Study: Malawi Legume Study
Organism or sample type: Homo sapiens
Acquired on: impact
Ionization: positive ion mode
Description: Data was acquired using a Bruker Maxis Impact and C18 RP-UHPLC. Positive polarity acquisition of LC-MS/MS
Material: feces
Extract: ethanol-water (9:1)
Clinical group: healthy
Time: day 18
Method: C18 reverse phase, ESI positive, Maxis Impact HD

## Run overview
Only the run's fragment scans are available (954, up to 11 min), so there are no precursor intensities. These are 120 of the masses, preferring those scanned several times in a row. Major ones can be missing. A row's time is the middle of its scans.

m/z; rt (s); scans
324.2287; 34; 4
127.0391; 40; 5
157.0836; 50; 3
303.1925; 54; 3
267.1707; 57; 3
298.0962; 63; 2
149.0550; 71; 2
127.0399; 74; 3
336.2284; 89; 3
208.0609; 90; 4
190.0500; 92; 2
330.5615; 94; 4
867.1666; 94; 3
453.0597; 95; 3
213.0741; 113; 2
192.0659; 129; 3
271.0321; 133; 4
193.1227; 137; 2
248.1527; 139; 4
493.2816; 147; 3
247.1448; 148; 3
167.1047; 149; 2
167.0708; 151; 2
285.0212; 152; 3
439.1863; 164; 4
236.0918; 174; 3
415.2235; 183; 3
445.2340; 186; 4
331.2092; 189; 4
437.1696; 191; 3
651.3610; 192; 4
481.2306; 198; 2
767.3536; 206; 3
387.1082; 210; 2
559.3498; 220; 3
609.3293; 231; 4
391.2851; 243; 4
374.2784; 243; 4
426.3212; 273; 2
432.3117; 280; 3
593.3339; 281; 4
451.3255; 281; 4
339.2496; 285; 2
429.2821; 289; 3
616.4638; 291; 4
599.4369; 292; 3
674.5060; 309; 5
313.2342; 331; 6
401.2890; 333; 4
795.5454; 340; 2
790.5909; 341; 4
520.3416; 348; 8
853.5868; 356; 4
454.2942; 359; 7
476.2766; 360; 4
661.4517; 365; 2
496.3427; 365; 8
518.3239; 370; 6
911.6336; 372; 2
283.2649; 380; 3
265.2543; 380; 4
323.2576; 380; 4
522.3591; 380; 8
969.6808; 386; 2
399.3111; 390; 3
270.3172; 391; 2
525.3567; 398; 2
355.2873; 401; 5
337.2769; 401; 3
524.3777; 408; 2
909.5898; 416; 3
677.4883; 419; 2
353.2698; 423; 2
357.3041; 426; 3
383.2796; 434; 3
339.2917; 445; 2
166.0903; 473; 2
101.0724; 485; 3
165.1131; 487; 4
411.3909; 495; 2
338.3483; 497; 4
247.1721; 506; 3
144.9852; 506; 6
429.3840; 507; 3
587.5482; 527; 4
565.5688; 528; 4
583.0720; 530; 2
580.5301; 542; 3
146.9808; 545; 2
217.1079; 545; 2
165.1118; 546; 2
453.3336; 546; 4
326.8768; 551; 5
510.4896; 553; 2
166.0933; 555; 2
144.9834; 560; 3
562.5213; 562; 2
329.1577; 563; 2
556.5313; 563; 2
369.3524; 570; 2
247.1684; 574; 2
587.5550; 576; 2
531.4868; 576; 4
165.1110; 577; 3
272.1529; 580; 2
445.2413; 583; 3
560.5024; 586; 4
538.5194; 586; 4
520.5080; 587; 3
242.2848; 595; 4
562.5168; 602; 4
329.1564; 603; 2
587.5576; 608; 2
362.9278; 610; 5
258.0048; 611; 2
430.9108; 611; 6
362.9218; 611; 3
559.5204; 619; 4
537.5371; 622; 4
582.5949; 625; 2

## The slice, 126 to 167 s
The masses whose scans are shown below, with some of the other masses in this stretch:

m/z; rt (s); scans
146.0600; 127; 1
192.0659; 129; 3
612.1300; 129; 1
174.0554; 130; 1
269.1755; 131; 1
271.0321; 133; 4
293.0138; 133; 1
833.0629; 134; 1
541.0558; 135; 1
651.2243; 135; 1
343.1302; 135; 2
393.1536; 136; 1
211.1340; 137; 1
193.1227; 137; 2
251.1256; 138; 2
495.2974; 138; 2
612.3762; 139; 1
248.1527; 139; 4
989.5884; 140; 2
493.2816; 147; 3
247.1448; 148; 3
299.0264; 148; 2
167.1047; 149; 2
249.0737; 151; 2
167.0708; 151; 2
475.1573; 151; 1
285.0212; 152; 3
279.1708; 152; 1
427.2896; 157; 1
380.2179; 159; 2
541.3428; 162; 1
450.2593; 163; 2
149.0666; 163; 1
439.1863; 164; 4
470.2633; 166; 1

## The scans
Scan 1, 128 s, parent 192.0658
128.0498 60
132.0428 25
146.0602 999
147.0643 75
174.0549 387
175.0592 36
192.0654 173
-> [M+H]+ of C10H9NO3, probably (2-oxo-2,3-dihydro-1H-indol-3-yl)acetic acid, O=C(O)CC1C(O)=Nc2ccccc21. Class: Indoles and derivatives.
Ranked candidates for C10H9NO3 [M+H]+:
- (2-oxo-2,3-dihydro-1H-indol-3-yl)acetic acid, O=C(O)CC1C(O)=Nc2ccccc21: 0.78
- 4-hydroxy-1,2-dihydroquinoline-2-carboxylic acid, O=C(O)C1C=C(O)c2ccccc2N1: 0.03
- other: 0.19
Fragment ions:
- m/z 128.0498 C9H6N+ loss of CH2O2 + H2O
- m/z 146.0602 C9H8NO+ loss of CH2O2
- m/z 174.0549 C10H8NO2+ loss of H2O
- m/z 192.0654 C10H10NO3+ (precursor)

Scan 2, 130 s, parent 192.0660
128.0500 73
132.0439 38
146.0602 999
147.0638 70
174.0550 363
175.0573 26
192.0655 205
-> [M+H]+ of C10H9NO3, probably (2-oxo-2,3-dihydro-1H-indol-3-yl)acetic acid, O=C(O)CC1C(O)=Nc2ccccc21. Class: Indoles and derivatives.
Ranked candidates for C10H9NO3 [M+H]+:
- (2-oxo-2,3-dihydro-1H-indol-3-yl)acetic acid, O=C(O)CC1C(O)=Nc2ccccc21: 0.78
- 4-hydroxy-1,2-dihydroquinoline-2-carboxylic acid, O=C(O)C1C=C(O)c2ccccc2N1: 0.03
- other: 0.19
Fragment ions:
- m/z 128.0500 C9H6N+ loss of CH2O2 + H2O
- m/z 146.0602 C9H8NO+ loss of CH2O2
- m/z 174.0550 C10H8NO2+ loss of H2O
- m/z 192.0655 C10H10NO3+ (precursor)

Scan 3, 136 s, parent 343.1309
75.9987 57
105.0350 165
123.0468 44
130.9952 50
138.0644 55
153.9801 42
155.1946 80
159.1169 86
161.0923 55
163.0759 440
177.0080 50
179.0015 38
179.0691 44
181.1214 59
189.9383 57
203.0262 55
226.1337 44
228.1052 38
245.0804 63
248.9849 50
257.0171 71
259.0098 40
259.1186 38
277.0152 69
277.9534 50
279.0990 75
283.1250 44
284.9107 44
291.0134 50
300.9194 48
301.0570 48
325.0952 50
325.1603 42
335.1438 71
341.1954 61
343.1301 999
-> Best ion formula, uncertain: C18H19N2O5+. A better scan would help confirm this.

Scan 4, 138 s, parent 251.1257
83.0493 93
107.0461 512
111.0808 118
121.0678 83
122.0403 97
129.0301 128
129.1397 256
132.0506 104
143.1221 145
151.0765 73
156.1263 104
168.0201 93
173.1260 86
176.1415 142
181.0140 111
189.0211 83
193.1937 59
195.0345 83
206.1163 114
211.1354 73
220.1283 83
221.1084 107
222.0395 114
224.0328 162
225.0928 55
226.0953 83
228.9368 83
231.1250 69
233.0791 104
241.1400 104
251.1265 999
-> Best ion formula, uncertain: C12H20NaO4+.

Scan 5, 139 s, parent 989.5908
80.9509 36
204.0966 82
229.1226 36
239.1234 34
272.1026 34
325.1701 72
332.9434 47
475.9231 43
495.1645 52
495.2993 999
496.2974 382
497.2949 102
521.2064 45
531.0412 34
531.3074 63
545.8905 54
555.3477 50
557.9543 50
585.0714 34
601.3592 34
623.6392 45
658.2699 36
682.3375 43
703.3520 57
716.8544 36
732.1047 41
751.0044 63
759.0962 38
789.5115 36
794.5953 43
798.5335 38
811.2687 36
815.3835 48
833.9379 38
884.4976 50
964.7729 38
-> Likely formula C28H38N4O4 ([2M+H]+, ion C56H77N8O8+). This ion alone may not settle the call.
Fragment ions:
- m/z 884.4976 C53H66N5O7+

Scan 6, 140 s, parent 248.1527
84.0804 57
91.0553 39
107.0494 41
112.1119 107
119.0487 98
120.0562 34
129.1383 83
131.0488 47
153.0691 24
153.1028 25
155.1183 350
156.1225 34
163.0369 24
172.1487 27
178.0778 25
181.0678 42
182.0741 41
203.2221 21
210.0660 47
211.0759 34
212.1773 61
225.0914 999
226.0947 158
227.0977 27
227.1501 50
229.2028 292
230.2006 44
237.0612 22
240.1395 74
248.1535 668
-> By mass alone: 129.1383 C7H17N2+, 112.1119 C7H14N+, 84.0804 C5H10N+. Formula: undetermined. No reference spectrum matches.

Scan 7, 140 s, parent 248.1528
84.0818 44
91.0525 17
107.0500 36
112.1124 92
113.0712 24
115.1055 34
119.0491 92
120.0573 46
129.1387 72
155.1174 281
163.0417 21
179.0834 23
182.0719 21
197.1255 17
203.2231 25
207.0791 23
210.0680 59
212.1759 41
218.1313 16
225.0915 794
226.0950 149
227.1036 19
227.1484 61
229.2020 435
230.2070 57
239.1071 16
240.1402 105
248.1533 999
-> By mass alone: 129.1387 C7H17N2+, 112.1124 C7H14N+, 84.0818 C5H10N+. Formula: undetermined. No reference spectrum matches.

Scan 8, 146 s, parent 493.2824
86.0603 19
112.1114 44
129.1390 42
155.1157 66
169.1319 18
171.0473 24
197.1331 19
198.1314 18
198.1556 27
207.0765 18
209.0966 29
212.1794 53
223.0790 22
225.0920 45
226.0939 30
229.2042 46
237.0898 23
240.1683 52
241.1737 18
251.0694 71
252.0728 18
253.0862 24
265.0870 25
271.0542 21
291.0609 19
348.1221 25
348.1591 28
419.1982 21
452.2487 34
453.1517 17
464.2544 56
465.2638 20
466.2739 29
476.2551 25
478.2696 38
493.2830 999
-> [M+H]+ of C28H36N4O4; a weak lead is O=C1C2c3cc(ccc3OC2c2ccc(O)cc2)C2CC(O)=NCCCN1CCCCNCCCN2 or something close to it. A better scan would help confirm this.
Ranked candidates for C28H36N4O4 [M+H]+:
- O=C1C2c3cc(ccc3OC2c2ccc(O)cc2)C2CC(O)=NCCCN1CCCCNCCCN2: 0.38
- O=C1CC2NCCCNCCCCN(CCCN1)C(=O)C1c3c(cccc32)OC1c1ccc(O)cc1: 0.11
- O=C1CC2NCCCNCCCCN(CCCN1)C(=O)C=Cc1ccc(O)c(c1)Oc1ccc2cc1: 0.05
- other: 0.46
Fragment ions:
- m/z 86.0603 C4H8NO+
- m/z 112.1114 C7H14N+
- m/z 129.1390 C7H17N2+
- m/z 197.1331 C15H17+
- m/z 207.0765 C10H11N2O3+
- m/z 209.0966 C15H13O+
- m/z 225.0920 C15H13O2+
- m/z 251.0694 C16H11O3+
- m/z 253.0862 C16H13O3+
- m/z 265.0870 C17H13O3+
- m/z 348.1221 C21H18NO4+
- m/z 348.1591 C22H22NO3+
- m/z 419.1982 C25H27N2O4+ loss of C3H10N2
- m/z 464.2544 C27H34N3O4+ loss of CH3N
- m/z 466.2739 C27H36N3O4+ loss of HCN
- m/z 476.2551 C28H34N3O4+ loss of NH3
- m/z 493.2830 C28H37N4O4+ (precursor)

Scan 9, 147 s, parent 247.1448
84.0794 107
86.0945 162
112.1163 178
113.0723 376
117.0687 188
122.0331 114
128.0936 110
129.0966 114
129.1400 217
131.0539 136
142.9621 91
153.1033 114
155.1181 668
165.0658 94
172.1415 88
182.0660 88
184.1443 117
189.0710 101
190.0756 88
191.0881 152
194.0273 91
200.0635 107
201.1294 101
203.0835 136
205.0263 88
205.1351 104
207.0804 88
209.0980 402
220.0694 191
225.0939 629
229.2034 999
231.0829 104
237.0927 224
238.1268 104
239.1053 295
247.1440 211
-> Best ion formula, uncertain: C14H19N2O2+. A better scan would help confirm this. Some main peaks are unassigned, so the spectrum may be mixed.

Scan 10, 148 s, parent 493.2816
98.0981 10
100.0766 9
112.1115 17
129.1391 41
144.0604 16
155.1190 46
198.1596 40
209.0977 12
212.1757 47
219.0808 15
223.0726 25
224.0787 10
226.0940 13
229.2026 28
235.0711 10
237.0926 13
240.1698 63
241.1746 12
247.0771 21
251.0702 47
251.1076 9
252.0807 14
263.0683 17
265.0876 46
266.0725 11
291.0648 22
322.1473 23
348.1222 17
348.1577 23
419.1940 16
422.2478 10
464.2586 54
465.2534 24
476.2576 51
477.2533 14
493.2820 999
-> [M+H]+ of C28H36N4O4; a weak lead is O=C1C2c3cc(ccc3OC2c2ccc(O)cc2)C2CC(O)=NCCCN1CCCCNCCCN2 or something close to it. A better scan would help confirm this.
Ranked candidates for C28H36N4O4 [M+H]+:
- O=C1C2c3cc(ccc3OC2c2ccc(O)cc2)C2CC(O)=NCCCN1CCCCNCCCN2: 0.38
- O=C1CC2NCCCNCCCCN(CCCN1)C(=O)C1c3c(cccc32)OC1c1ccc(O)cc1: 0.11
- O=C1CC2NCCCNCCCCN(CCCN1)C(=O)C=Cc1ccc(O)c(c1)Oc1ccc2cc1: 0.05
- other: 0.46
Fragment ions:
- m/z 100.0766 C5H10NO+
- m/z 112.1115 C7H14N+
- m/z 129.1391 C7H17N2+
- m/z 155.1190 C8H15N2O+
- m/z 198.1596 C10H20N3O+
- m/z 209.0977 C15H13O+
- m/z 212.1757 C11H22N3O+
- m/z 219.0808 C16H11O+
- m/z 223.0726 C10H11N2O4+
- m/z 229.2026 C11H25N4O+
- m/z 235.0711 C11H11N2O4+
- m/z 237.0926 C16H13O2+
- m/z 240.1698 C12H22N3O2+
- m/z 247.0771 C17H11O2+
- m/z 251.0702 C16H11O3+
- m/z 251.1076 C17H15O2+
- m/z 252.0807 C19H10N+
- m/z 265.0876 C17H13O3+
- m/z 291.0648 C18H11O4+
- m/z 348.1222 C21H18NO4+
- m/z 348.1577 C22H22NO3+
- m/z 419.1940 C25H27N2O4+ loss of C3H10N2
- m/z 465.2534 C26H33N4O4+ loss of C2H4
- m/z 476.2576 C28H34N3O4+ loss of NH3
- m/z 477.2533 C27H33N4O4+ loss of CH4
- m/z 493.2820 C28H37N4O4+ (precursor)

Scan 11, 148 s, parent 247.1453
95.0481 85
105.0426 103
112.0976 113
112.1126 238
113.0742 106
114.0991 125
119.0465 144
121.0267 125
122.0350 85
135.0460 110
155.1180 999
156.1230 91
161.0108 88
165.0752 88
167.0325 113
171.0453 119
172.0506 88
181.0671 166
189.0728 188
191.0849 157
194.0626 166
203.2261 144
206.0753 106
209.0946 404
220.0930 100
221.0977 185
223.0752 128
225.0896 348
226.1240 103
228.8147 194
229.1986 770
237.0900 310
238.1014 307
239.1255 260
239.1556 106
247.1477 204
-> Best ion formula, uncertain: C14H19N2O2+. A better scan would help confirm this. Some main peaks are unassigned, so the spectrum may be mixed.

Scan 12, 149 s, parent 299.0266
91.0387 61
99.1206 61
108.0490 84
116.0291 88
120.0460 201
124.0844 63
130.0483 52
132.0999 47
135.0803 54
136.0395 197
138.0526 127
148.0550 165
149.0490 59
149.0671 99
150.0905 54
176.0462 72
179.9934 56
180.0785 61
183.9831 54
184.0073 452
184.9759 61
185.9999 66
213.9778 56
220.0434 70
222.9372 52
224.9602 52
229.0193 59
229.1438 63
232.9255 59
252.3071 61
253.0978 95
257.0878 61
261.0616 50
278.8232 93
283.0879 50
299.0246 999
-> Likely formula C10H10N4O3S2 ([M+H]+, ion C10H11N4O3S2+).

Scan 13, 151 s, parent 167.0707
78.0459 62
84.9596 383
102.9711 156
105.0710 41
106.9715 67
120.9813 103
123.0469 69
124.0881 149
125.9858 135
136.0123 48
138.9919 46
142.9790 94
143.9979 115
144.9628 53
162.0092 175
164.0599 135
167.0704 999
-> Best ion formula, uncertain: C9H11O3+. Some main peaks are unassigned, so the spectrum may be mixed.

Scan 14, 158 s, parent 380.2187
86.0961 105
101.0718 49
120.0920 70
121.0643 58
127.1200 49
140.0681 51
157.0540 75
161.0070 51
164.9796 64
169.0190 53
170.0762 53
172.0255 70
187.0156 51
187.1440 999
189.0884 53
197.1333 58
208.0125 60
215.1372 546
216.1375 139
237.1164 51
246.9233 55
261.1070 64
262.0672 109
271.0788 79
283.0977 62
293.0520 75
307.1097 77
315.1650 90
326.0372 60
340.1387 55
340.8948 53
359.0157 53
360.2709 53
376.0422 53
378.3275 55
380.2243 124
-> Best ion formula, uncertain: C19H30N3O5+.
Ranked candidates for C19H29N3O5 [M+H]+:
- Thr-Ile-Phe, CCC(C)C(NC(=O)C(N)C(C)O)C(=O)NC(Cc1ccccc1)C(=O)O: 0.14
- Thr-Leu-Phe, CC(C)CC(NC(=O)C(N)C(C)O)C(=O)NC(Cc1ccccc1)C(=O)O: 0.08
- Ile-Thr-Phe, CCC(C)C(N)C(=O)NC(C(=O)NC(Cc1ccccc1)C(=O)O)C(C)O: 0.03
- CCC(C)C(NC(=O)C(CO)NC)C(=O)NC(Cc1ccccc1)C(=O)O (in silico): 0.03
- other: 0.72
Fragment ions:
- m/z 86.0961 C5H12N+
- m/z 101.0718 C4H9N2O+
- m/z 121.0643 C8H9O+
- m/z 170.0762 C3H12N3O5+
- m/z 172.0255 C6H6NO5+
- m/z 187.1440 C9H19N2O2+
- m/z 189.0884 C7H13N2O4+
- m/z 197.1333 C15H17+
- m/z 216.1375 C14H18NO+

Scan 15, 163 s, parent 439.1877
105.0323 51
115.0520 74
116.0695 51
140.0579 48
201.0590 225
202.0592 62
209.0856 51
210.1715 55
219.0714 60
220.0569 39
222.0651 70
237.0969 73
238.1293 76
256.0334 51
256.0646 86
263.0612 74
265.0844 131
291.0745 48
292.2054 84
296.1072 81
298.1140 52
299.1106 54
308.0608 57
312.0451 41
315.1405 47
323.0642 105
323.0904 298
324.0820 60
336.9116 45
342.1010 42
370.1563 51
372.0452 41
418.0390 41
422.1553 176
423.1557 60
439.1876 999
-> Best ion formula, uncertain: C24H27N2O6+. A better scan would help confirm this.
Fragment ions:
- m/z 105.0323 C7H5O+
- m/z 116.0695 C5H10NO2+
- m/z 265.0844 C17H13O3+
- m/z 292.2054 C21H26N+
- m/z 296.1072 C21H14NO+
- m/z 315.1405 C22H19O2+
- m/z 323.0642 C17H11N2O5+
- m/z 323.0904 C19H15O5+
- m/z 423.1557 C23H23N2O6+ loss of CH4
- m/z 439.1876 C24H27N2O6+ (precursor)

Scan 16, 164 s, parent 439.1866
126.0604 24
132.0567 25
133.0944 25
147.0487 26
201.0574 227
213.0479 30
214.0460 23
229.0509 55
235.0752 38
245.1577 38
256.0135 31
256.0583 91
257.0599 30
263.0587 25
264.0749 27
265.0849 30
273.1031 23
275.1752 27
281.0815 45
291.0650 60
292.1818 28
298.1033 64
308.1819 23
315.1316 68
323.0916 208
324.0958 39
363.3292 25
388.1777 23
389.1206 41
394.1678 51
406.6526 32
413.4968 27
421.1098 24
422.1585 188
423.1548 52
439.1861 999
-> Best ion formula, uncertain: C24H27N2O6+.
Fragment ions:
- m/z 229.0509 C13H9O4+
- m/z 235.0752 C16H11O2+
- m/z 265.0849 C17H13O3+
- m/z 273.1031 C18H13N2O+
- m/z 275.1752 C16H23N2O2+
- m/z 281.0815 C17H13O4+
- m/z 291.0650 C18H11O4+
- m/z 315.1316 C17H19N2O4+
- m/z 323.0916 C19H15O5+
- m/z 394.1678 C23H24NO5+ loss of CH3NO
- m/z 422.1585 C24H24NO6+ loss of NH3
- m/z 423.1548 C23H23N2O6+ loss of CH4
- m/z 439.1861 C24H27N2O6+ (precursor)

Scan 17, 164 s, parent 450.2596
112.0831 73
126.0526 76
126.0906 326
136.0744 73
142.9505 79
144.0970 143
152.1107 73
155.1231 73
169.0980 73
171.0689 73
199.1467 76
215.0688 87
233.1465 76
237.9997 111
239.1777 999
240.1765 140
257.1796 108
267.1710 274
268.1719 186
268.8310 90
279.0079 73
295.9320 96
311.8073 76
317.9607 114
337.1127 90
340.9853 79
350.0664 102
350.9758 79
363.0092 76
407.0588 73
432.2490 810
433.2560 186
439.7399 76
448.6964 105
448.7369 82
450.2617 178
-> Losses from the precursor: H2O to 432.2490. Tentative formulas, best first: C21H41NO7P+, score 0.55; C23H36N3O6+, score 0.42. If right, neutral C21H40NO7P, [M+H]+. Under C21H41NO7P+: fragments: 432.2490 C21H39NO6P+, 268.1719 C18H22NO+, 267.1710 C12H28O4P+, 240.1765 C17H22N+, 199.1467 C15H19+, 169.0980 C6H18O3P+, 126.0906 C7H12NO+. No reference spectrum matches.

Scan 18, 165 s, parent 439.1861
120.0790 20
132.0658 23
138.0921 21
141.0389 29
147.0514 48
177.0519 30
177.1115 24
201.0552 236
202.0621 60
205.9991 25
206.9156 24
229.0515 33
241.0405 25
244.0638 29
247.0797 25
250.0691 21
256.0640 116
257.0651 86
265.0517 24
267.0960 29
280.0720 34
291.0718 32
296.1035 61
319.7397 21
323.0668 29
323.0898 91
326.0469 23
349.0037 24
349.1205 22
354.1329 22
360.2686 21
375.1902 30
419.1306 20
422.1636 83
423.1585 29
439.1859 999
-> Best ion formula, uncertain: C24H27N2O6+. A better scan would help confirm this.
Fragment ions:
- m/z 132.0658 C5H10NO3+
- m/z 138.0921 C8H12NO+
- m/z 141.0389 C3H9O6+
- m/z 177.0519 C5H9N2O5+
- m/z 201.0552 C12H9O3+
- m/z 265.0517 C16H9O4+
- m/z 267.0960 C12H15N2O5+
- m/z 323.0668 C17H11N2O5+
- m/z 323.0898 C19H15O5+
- m/z 349.1205 C20H17N2O4+ loss of C4H10O2
- m/z 354.1329 C20H20NO5+ loss of C4H7NO
- m/z 423.1585 C23H23N2O6+ loss of CH4
- m/z 439.1859 C24H27N2O6+ (precursor)

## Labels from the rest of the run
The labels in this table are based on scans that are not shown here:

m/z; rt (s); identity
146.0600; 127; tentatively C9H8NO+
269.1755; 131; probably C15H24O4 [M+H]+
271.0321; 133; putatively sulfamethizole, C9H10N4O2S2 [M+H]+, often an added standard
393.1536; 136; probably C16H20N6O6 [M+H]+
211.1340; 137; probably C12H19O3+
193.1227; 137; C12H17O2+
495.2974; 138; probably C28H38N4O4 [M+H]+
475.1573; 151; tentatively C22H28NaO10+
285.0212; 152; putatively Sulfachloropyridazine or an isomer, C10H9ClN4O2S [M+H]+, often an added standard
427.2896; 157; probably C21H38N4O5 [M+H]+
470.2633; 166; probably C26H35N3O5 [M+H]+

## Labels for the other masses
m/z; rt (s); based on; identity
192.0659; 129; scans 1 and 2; likely (2-oxo-2,3-dihydro-1H-indol-3-yl)acetic acid, C10H9NO3 [M+H]+
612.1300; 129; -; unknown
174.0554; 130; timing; probably [M+H-H2O]+ of the molecule that gives 192.0659 (likely (2-oxo-2,3-dihydro-1H-indol-3-yl)acetic acid)
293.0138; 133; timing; probably [M+Na]+ of the molecule that gives 271.0321 (putatively sulfamethizole), often an added standard
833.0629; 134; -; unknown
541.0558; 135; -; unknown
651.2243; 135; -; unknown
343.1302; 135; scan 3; tentatively C18H19N2O5+
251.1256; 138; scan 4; tentatively C12H20NaO4+
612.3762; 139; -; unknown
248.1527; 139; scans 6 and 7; unknown
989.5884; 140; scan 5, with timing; probably [2M+H]+ of the molecule that gives 495.2974 (C28H38N4O4)
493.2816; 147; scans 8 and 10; tentatively O=C1C2c3cc(ccc3OC2c2ccc(O)cc2)C2CC(O)=NCCCN1CCCCNCCCN2 or an isomer, C28H36N4O4 [M+H]+
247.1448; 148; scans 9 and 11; tentatively C14H19N2O2+ (the spectrum may be mixed)
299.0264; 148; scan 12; probably C10H10N4O3S2 [M+H]+
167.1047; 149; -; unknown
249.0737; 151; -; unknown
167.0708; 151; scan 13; tentatively C9H11O3+ (the spectrum may be mixed)
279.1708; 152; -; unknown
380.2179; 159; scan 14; tentatively C19H30N3O5+
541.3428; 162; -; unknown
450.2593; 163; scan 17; unknown
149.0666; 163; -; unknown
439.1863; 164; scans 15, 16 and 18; tentatively C24H27N2O6+

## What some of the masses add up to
- At 129 s, 2 masses probably come from one molecule, likely (2-oxo-2,3-dihydro-1H-indol-3-yl)acetic acid (C10H9NO3): 192.0659 [M+H]+ and 174.0554 [M+H-H2O]+.
- At 133 s, 2 masses probably come from one molecule, putatively sulfamethizole (C9H10N4O2S2), often an added standard: 271.0321 [M+H]+ and 293.0138 [M+Na]+.
- At 138 s, 2 masses probably come from one molecule, C28H38N4O4: 495.2974 [M+H]+ and 989.5884 [2M+H]+.